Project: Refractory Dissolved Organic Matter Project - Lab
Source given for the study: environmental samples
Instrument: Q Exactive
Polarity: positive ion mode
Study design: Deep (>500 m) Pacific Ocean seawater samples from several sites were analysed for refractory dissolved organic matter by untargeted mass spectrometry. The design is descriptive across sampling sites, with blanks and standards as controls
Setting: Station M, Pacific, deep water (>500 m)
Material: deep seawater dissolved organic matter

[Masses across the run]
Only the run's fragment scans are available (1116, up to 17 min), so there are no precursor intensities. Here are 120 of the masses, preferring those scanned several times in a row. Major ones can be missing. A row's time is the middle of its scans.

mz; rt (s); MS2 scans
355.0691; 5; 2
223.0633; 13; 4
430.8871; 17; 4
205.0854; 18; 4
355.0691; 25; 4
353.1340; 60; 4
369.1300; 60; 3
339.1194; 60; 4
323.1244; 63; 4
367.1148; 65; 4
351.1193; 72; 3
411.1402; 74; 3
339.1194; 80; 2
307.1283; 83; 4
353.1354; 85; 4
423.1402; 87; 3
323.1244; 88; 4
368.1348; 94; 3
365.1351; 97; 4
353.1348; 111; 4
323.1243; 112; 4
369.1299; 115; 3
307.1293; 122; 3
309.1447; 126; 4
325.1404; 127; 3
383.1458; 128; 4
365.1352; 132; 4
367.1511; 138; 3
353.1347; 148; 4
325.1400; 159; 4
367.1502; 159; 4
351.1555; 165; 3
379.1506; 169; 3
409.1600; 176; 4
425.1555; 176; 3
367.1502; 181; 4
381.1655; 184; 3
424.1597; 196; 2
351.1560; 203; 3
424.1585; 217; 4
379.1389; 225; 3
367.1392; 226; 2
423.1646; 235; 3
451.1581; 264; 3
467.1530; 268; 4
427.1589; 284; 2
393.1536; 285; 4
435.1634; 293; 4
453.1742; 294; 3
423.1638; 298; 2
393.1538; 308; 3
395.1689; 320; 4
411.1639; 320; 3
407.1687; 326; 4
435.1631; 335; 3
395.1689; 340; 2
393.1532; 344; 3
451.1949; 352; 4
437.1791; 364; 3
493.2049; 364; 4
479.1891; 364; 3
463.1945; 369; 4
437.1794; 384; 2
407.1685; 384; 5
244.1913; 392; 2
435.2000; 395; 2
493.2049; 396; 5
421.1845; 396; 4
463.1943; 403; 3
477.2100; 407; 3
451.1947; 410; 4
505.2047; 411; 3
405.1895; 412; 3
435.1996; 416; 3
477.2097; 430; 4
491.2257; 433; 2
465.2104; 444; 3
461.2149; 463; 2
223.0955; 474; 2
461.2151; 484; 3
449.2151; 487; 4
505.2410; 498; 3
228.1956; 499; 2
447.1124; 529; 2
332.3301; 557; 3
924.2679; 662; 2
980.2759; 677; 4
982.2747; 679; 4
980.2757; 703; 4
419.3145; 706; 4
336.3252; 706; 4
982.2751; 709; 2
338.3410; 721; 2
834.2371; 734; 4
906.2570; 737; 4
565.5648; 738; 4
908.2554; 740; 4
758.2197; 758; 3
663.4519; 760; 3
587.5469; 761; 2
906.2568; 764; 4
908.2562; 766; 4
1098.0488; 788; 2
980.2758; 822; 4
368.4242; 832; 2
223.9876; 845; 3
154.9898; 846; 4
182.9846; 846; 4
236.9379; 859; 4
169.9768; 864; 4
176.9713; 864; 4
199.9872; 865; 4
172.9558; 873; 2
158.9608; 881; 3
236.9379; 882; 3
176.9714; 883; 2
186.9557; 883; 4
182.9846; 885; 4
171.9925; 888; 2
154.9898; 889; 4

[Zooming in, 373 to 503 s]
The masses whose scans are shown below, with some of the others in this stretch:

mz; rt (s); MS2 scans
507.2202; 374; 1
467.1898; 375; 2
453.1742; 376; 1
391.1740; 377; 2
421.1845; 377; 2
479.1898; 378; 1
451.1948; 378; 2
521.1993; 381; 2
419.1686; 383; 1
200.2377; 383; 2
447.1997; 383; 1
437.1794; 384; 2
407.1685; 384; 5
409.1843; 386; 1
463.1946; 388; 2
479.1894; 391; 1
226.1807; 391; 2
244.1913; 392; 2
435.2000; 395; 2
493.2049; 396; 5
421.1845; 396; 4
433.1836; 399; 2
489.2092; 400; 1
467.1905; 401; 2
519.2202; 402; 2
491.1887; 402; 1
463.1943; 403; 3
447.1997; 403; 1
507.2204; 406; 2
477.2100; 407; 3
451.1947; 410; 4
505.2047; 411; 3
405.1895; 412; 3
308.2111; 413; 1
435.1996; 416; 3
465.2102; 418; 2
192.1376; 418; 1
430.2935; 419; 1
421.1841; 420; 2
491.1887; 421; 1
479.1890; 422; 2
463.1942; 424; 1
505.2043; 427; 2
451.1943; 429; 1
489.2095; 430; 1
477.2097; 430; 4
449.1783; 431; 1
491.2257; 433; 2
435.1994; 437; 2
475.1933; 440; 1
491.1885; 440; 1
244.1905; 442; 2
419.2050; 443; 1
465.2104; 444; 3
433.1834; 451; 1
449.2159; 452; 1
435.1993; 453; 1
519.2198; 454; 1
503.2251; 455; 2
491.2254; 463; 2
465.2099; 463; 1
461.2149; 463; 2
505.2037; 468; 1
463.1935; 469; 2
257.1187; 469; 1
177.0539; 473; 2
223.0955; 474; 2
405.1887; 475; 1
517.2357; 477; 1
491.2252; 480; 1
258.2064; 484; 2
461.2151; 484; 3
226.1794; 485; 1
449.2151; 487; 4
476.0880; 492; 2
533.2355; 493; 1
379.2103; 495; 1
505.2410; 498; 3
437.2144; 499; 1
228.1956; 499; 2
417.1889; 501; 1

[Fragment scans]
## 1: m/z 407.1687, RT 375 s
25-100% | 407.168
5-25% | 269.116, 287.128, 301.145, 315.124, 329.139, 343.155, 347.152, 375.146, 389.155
Ion formula C21H27O8+; adduct and structure open. A better scan would help confirm this.

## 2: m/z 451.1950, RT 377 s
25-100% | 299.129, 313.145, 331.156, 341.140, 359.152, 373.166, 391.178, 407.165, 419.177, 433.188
Ion formula C23H31O9+; adduct and structure open. A better scan would help confirm this.

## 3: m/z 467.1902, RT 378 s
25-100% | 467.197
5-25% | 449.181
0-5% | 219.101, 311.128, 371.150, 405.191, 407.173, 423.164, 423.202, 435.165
No confident formula. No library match.

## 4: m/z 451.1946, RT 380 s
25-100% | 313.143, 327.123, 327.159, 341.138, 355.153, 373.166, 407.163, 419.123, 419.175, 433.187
Likely formula C23H30O9 ([M+H]+, ion C23H31O9+).

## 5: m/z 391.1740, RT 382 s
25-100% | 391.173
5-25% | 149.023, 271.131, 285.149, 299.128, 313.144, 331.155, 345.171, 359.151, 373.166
Ion formula C21H27O7+; adduct and structure open. A better scan would help confirm this.

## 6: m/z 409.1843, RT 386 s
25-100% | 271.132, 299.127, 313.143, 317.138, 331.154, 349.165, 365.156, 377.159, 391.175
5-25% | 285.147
No confident formula. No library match.

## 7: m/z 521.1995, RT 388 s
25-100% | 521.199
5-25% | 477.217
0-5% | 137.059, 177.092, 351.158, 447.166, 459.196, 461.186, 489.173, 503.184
Precursor loses CH4O to 489.173. Low-mass fragments fit 137.059 C8H9O2+. No confident formula. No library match.

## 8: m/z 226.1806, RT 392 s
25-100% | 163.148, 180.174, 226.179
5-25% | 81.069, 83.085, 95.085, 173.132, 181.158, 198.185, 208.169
Ion formula C13H24NO2+; adduct and structure open. (p = 1.00).
Peak formulas, by exact mass: 81.069: C6H9+ | 83.085: C6H11+ | 95.085: C7H11+ | 163.148: C12H19+ | 173.132: C13H17+ | 180.174: C12H22N+ | 181.158: C12H21O+ | 198.185: C12H24NO+ | 208.169: C13H22NO+ | 226.179: C13H24NO2+ precursor

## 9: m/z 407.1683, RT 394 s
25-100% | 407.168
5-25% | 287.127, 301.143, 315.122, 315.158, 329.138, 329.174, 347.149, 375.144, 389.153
Likely formula C21H26O8 ([M+H]+, ion C21H27O8+). (p = 0.87).
Peak formulas, by exact mass: 287.127: C17H19O4+ | 301.143: C18H21O4+ | 315.122: C18H19O5+ | 315.158: C19H23O4+ | 329.138: C19H21O5+ | 329.174: C20H25O4+ | 375.144: C20H23O7+ | 407.168: C21H27O8+ precursor

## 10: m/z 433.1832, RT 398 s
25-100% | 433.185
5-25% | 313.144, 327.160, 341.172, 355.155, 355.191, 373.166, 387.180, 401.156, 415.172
Ion formula C23H29O8+; adduct and structure open. A better scan would help confirm this.

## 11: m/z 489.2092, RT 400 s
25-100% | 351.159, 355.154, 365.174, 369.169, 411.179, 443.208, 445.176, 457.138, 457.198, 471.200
Tentative composition C26H33O9+. A better scan would help confirm this.

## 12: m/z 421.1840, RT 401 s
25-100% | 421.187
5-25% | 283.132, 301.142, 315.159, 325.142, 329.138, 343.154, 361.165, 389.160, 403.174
No confident formula. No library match.

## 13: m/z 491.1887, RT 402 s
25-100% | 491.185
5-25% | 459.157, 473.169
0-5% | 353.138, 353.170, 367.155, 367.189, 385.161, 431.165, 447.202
Tentative composition C23H32NaO10+.

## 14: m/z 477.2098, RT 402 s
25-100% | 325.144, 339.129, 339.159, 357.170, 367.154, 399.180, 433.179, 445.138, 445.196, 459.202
Ion formula C25H33O9+; adduct and structure open. A better scan would help confirm this.

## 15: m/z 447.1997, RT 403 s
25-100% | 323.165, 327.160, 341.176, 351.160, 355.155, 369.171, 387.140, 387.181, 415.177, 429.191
Ion formula C24H31O8+; adduct and structure open. A better scan would help confirm this.

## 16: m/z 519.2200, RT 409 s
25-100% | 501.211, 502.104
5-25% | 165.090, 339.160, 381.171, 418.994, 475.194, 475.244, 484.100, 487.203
No confident formula. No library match.

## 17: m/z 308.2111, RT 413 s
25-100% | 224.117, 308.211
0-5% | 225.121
Likely formula C20H25N3 ([M+H]+, ion C20H26N3+). (p = 0.85).
Peak formulas, by exact mass: 224.117: C14H14N3+ | 308.211: C20H26N3+ precursor

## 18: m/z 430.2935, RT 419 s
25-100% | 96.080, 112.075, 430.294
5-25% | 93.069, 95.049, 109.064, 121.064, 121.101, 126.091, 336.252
Ion formula C26H40NO4+; adduct and structure open. (p = 1.00).
Peak formulas, by exact mass: 93.069: C7H9+ | 95.049: C6H7O+ | 96.080: C6H10N+ | 109.064: C7H9O+ | 112.075: C6H10NO+ | 121.064: C8H9O+ | 121.101: C9H13+ | 126.091: C7H12NO+ | 336.252: C20H34NO3+ | 430.294: C26H40NO4+ precursor

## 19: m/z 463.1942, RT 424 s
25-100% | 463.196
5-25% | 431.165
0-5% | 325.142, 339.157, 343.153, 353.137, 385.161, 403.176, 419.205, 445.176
Tentative composition C24H31O9+. A better scan would help confirm this. (p = 0.89).
Ranked candidates for C24H30O9 [M+H]+: 0.29 COC(=O)C1CC(OC(C)=O)C(=O)C2C1(C)CCC1C(=O)OC(C(O)c3ccco3)CC12C | 0.12 COC(=O)C1CC(OC(C)=O)C(=O)C2C1(C)CCC1C(=O)OC(c3ccoc3CO)CC12C | 0.03 C=C1CC23CC1(OC(C)=O)CCC2C12CC(OC(C)=O)C(O)C(C)(C(=O)O1)C2C3C(=O)OC | 0.56 other
Peak formulas, by exact mass: 325.142: C20H21O4+ | 339.157: C21H23O4+ | 343.153: C20H23O5+ | 353.137: C21H21O5+ | 419.205: C23H31O7+ | 463.196: C24H31O9+ precursor

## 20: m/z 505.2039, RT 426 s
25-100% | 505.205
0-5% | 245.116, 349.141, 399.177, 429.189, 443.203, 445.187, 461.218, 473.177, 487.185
Tentative composition C26H33O10+. A better scan would help confirm this. (p = 0.69).
Peak formulas, by exact mass: 245.116: C15H17O3+ | 399.177: C23H27O6+ | 429.189: C24H29O7+ | 443.203: C25H31O7+ | 473.177: C25H29O9+ | 505.205: C26H33O10+ precursor

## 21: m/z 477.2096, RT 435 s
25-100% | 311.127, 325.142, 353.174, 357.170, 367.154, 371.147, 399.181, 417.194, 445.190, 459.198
Ion formula C25H33O9+; adduct and structure open. A better scan would help confirm this. (p = 0.90).
Peak formulas, by exact mass: 311.127: C19H19O4+ | 325.142: C20H21O4+ | 353.174: C22H25O4+ | 367.154: C22H23O5+ | 371.147: C21H23O6+ | 459.198: C25H31O8+

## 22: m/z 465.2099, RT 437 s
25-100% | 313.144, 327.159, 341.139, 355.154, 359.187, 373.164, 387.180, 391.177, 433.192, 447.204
Tentative composition C24H33O9+. A better scan would help confirm this.

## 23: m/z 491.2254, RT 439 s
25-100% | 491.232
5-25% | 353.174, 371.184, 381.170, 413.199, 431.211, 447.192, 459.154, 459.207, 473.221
Tentative composition C26H35O9+. A better scan would help confirm this.

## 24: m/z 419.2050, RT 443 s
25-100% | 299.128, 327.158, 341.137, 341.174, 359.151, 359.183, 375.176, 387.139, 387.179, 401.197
Precursor loses CH4O to 387.179, C2H4O2 to 359.183. Formula candidates: C23H31O7+, score 0.89. Top candidate: [M+H]+ of C23H30O7. If C23H31O7+: fragment formulas: 387.179 C22H27O6+, 359.183 C21H27O5+, 341.174 C21H25O4+, 341.137 C20H21O5+, 327.158 C20H23O4+. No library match.

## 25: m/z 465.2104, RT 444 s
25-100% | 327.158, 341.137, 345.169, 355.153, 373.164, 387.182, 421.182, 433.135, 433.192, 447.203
Ion formula C24H33O9+; adduct and structure open. (p = 0.91).
Peak formulas, by exact mass: 327.158: C20H23O4+ | 345.169: C20H25O5+ | 355.153: C21H23O5+ | 373.164: C21H25O6+

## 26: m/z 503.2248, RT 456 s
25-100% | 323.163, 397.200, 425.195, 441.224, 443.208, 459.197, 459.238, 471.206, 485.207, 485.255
Tentative composition C27H35O9+. A better scan would help confirm this. (p = 0.81).
Ranked candidates for C27H34O9 [M+H]+: 0.10 COC(=O)CC1C(C)(C)C2OC34CC2C(=O)C1(C)C3(O)CCC1(C)C(c2ccoc2)OC(=O)CC14O | 0.04 COC(=O)C(O)C1C(C)(C)C2OC34CC2C(=O)C1(C)C3CCC1(C)C(c2ccoc2)OC(=O)CC14O | 0.86 other
Peak formulas, by exact mass: 323.163: C21H23O3+ | 397.200: C24H29O5+ | 425.195: C25H29O6+ | 441.224: C26H33O6+ | 459.197: C25H31O8+

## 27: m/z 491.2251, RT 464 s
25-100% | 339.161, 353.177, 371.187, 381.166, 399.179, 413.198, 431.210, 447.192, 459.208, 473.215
Tentative composition C26H35O9+. A better scan would help confirm this.

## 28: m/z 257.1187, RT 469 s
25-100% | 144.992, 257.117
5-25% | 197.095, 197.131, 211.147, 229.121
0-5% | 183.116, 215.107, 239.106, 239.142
Reads as calcium adduct ion (CaC13H22ONa+). (p = 0.74)

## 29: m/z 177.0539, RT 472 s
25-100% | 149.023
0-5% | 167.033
[M+H-H2O]+ of C10H10O4; best candidate, uncertain: Monoethyl phthalate, CCOC(=O)c1ccccc1C(=O)O. (p = 0.57).
Ranked candidates for C10H10O4 [M+H-H2O]+: 0.57 Monoethyl phthalate, CCOC(=O)c1ccccc1C(=O)O | 0.43 other
Peak formulas, by exact mass: 149.023: C8H5O3+

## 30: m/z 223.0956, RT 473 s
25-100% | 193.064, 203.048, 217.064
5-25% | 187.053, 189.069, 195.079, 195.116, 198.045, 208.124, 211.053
Tentative composition C12H15O4+. A better scan would help confirm this.

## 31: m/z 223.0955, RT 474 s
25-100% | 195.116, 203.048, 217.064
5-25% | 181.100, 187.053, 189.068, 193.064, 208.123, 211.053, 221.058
Tentative composition C12H15O4+. A better scan would help confirm this.

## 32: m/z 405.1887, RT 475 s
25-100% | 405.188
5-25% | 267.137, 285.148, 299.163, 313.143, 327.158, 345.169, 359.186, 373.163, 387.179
Likely formula C22H28O7 ([M+H]+, ion C22H29O7+). (p = 0.89).
Peak formulas, by exact mass: 267.137: C18H19O2+ | 285.148: C18H21O3+ | 299.163: C19H23O3+ | 313.143: C19H21O4+ | 327.158: C20H23O4+ | 345.169: C20H25O5+ | 373.163: C21H25O6+ | 387.179: C22H27O6+ | 405.188: C22H29O7+ precursor

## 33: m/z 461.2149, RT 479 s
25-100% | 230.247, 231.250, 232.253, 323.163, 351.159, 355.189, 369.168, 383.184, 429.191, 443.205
No confident formula. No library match.

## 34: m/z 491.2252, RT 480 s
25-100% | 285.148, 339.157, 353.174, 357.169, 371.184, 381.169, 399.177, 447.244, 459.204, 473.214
Tentative composition C26H35O9+. A better scan would help confirm this. (p = 0.70).
Peak formulas, by exact mass: 285.148: C18H21O3+ | 339.157: C21H23O4+ | 353.174: C22H25O4+ | 357.169: C21H25O5+ | 371.184: C22H27O5+ | 381.169: C23H25O5+ | 399.177: C23H27O6+ | 473.214: C26H33O8+

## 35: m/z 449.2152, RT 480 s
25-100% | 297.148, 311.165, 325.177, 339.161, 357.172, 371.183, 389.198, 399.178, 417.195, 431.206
Likely formula C24H32O8 ([M+H]+, ion C24H33O8+).

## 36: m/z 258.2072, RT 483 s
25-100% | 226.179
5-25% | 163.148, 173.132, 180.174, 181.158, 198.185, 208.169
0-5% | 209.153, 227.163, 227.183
Likely formula C14H27NO3 ([M+H]+, ion C14H28NO3+). (p = 0.97). Likely class: Fatty Acyls.
Ranked candidates for C14H27NO3 [M+H]+: 0.09 COC(=O)CCCCCCCCCCCC(N)=O (in silico) | 0.03 14-amino-14-oxotetradecanoic acid, NC(=O)CCCCCCCCCCCCC(=O)O (in silico) | 0.88 other
Peak formulas, by exact mass: 163.148: C12H19+ | 173.132: C13H17+ | 180.174: C12H22N+ | 181.158: C12H21O+ | 198.185: C12H24NO+ | 208.169: C13H22NO+ | 226.179: C13H24NO2+

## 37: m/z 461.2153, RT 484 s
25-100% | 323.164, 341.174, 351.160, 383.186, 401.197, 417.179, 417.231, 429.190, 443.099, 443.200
No confident formula. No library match.

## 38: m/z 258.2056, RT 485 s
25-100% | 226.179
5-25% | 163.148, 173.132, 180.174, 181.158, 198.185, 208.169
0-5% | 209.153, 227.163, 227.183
Likely formula C14H27NO3 ([M+H]+, ion C14H28NO3+). (p = 0.97). Likely class: Fatty Acyls.
Ranked candidates for C14H27NO3 [M+H]+: 0.09 COC(=O)CCCCCCCCCCCC(N)=O (in silico) | 0.03 14-amino-14-oxotetradecanoic acid, NC(=O)CCCCCCCCCCCCC(=O)O (in silico) | 0.88 other
Peak formulas, by exact mass: 163.148: C12H19+ | 173.132: C13H17+ | 180.174: C12H22N+ | 181.158: C12H21O+ | 198.185: C12H24NO+ | 208.169: C13H22NO+ | 226.179: C13H24NO2+

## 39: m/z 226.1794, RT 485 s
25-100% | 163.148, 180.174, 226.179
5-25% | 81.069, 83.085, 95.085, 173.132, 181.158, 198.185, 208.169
Ion formula C13H24NO2+; adduct and structure open. (p = 1.00).
Peak formulas, by exact mass: 81.069: C6H9+ | 83.085: C6H11+ | 95.085: C7H11+ | 163.148: C12H19+ | 173.132: C13H17+ | 180.174: C12H22N+ | 181.158: C12H21O+ | 198.185: C12H24NO+ | 208.169: C13H22NO+ | 226.179: C13H24NO2+ precursor

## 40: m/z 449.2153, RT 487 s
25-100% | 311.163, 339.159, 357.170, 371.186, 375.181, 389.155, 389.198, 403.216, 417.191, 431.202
Likely formula C24H32O8 ([M+H]+, ion C24H33O8+).

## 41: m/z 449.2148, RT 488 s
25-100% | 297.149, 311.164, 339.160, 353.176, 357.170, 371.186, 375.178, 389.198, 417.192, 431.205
Tentative composition C24H33O8+. A better scan would help confirm this.

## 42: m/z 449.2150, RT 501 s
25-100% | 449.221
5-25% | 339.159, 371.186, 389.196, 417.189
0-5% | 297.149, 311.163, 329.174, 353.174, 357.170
Formula candidates: C23H30N4NaO4+, score 0.15. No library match.

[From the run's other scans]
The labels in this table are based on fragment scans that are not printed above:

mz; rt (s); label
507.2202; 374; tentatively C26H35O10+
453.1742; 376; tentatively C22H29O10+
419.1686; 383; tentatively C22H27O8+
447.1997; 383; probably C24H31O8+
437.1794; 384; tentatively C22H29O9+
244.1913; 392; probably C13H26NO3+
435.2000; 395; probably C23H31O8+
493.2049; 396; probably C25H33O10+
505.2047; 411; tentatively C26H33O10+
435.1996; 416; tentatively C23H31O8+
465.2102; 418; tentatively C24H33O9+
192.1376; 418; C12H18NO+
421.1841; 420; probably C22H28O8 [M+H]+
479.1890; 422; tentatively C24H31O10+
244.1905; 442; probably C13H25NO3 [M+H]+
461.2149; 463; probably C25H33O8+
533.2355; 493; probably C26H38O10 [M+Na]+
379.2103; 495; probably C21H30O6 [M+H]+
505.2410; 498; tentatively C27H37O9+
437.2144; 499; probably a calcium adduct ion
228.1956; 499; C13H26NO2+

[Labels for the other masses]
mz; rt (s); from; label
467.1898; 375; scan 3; unknown
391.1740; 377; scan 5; probably C21H27O7+
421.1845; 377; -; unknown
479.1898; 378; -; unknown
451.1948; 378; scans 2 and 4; probably C23H30O9 [M+H]+
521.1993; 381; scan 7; unknown
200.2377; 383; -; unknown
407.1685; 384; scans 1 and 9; probably C21H26O8 [M+H]+
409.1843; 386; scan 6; unknown
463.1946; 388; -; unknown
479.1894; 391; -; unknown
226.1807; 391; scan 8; C13H24NO2+
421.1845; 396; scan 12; unknown
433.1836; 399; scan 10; probably C23H29O8+
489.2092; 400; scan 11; tentatively C26H33O9+
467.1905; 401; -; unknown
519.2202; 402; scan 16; unknown
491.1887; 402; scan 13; tentatively C23H32NaO10+
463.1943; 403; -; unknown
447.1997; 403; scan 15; probably C24H31O8+
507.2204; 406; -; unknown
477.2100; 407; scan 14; probably C25H33O9+
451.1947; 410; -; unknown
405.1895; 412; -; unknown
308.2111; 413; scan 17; probably C20H25N3 [M+H]+
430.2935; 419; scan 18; C26H40NO4+
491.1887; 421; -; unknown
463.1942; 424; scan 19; tentatively C24H31O9+
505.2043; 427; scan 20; tentatively C26H33O10+
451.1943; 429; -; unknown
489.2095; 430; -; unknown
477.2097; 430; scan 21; probably C25H33O9+
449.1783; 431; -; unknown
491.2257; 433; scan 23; tentatively C26H35O9+
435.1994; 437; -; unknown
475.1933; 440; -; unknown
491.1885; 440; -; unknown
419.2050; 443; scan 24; unknown
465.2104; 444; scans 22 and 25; tentatively C24H33O9+
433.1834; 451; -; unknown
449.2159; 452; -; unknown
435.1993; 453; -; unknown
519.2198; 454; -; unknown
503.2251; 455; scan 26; tentatively C27H35O9+
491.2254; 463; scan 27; tentatively C26H35O9+
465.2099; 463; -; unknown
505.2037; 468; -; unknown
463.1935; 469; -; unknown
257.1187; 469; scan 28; probably a calcium adduct ion
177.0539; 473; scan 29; tentatively Monoethyl phthalate, C10H10O4 [M+H-H2O]+, usually a lab contaminant
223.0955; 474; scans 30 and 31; tentatively C12H15O4+
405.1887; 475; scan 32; probably C22H28O7 [M+H]+
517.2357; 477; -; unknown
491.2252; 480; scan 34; tentatively C26H35O9+
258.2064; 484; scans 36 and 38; probably C14H27NO3 [M+H]+
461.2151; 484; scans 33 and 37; unknown
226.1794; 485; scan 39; C13H24NO2+
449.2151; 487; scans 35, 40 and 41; probably C24H32O8 [M+H]+
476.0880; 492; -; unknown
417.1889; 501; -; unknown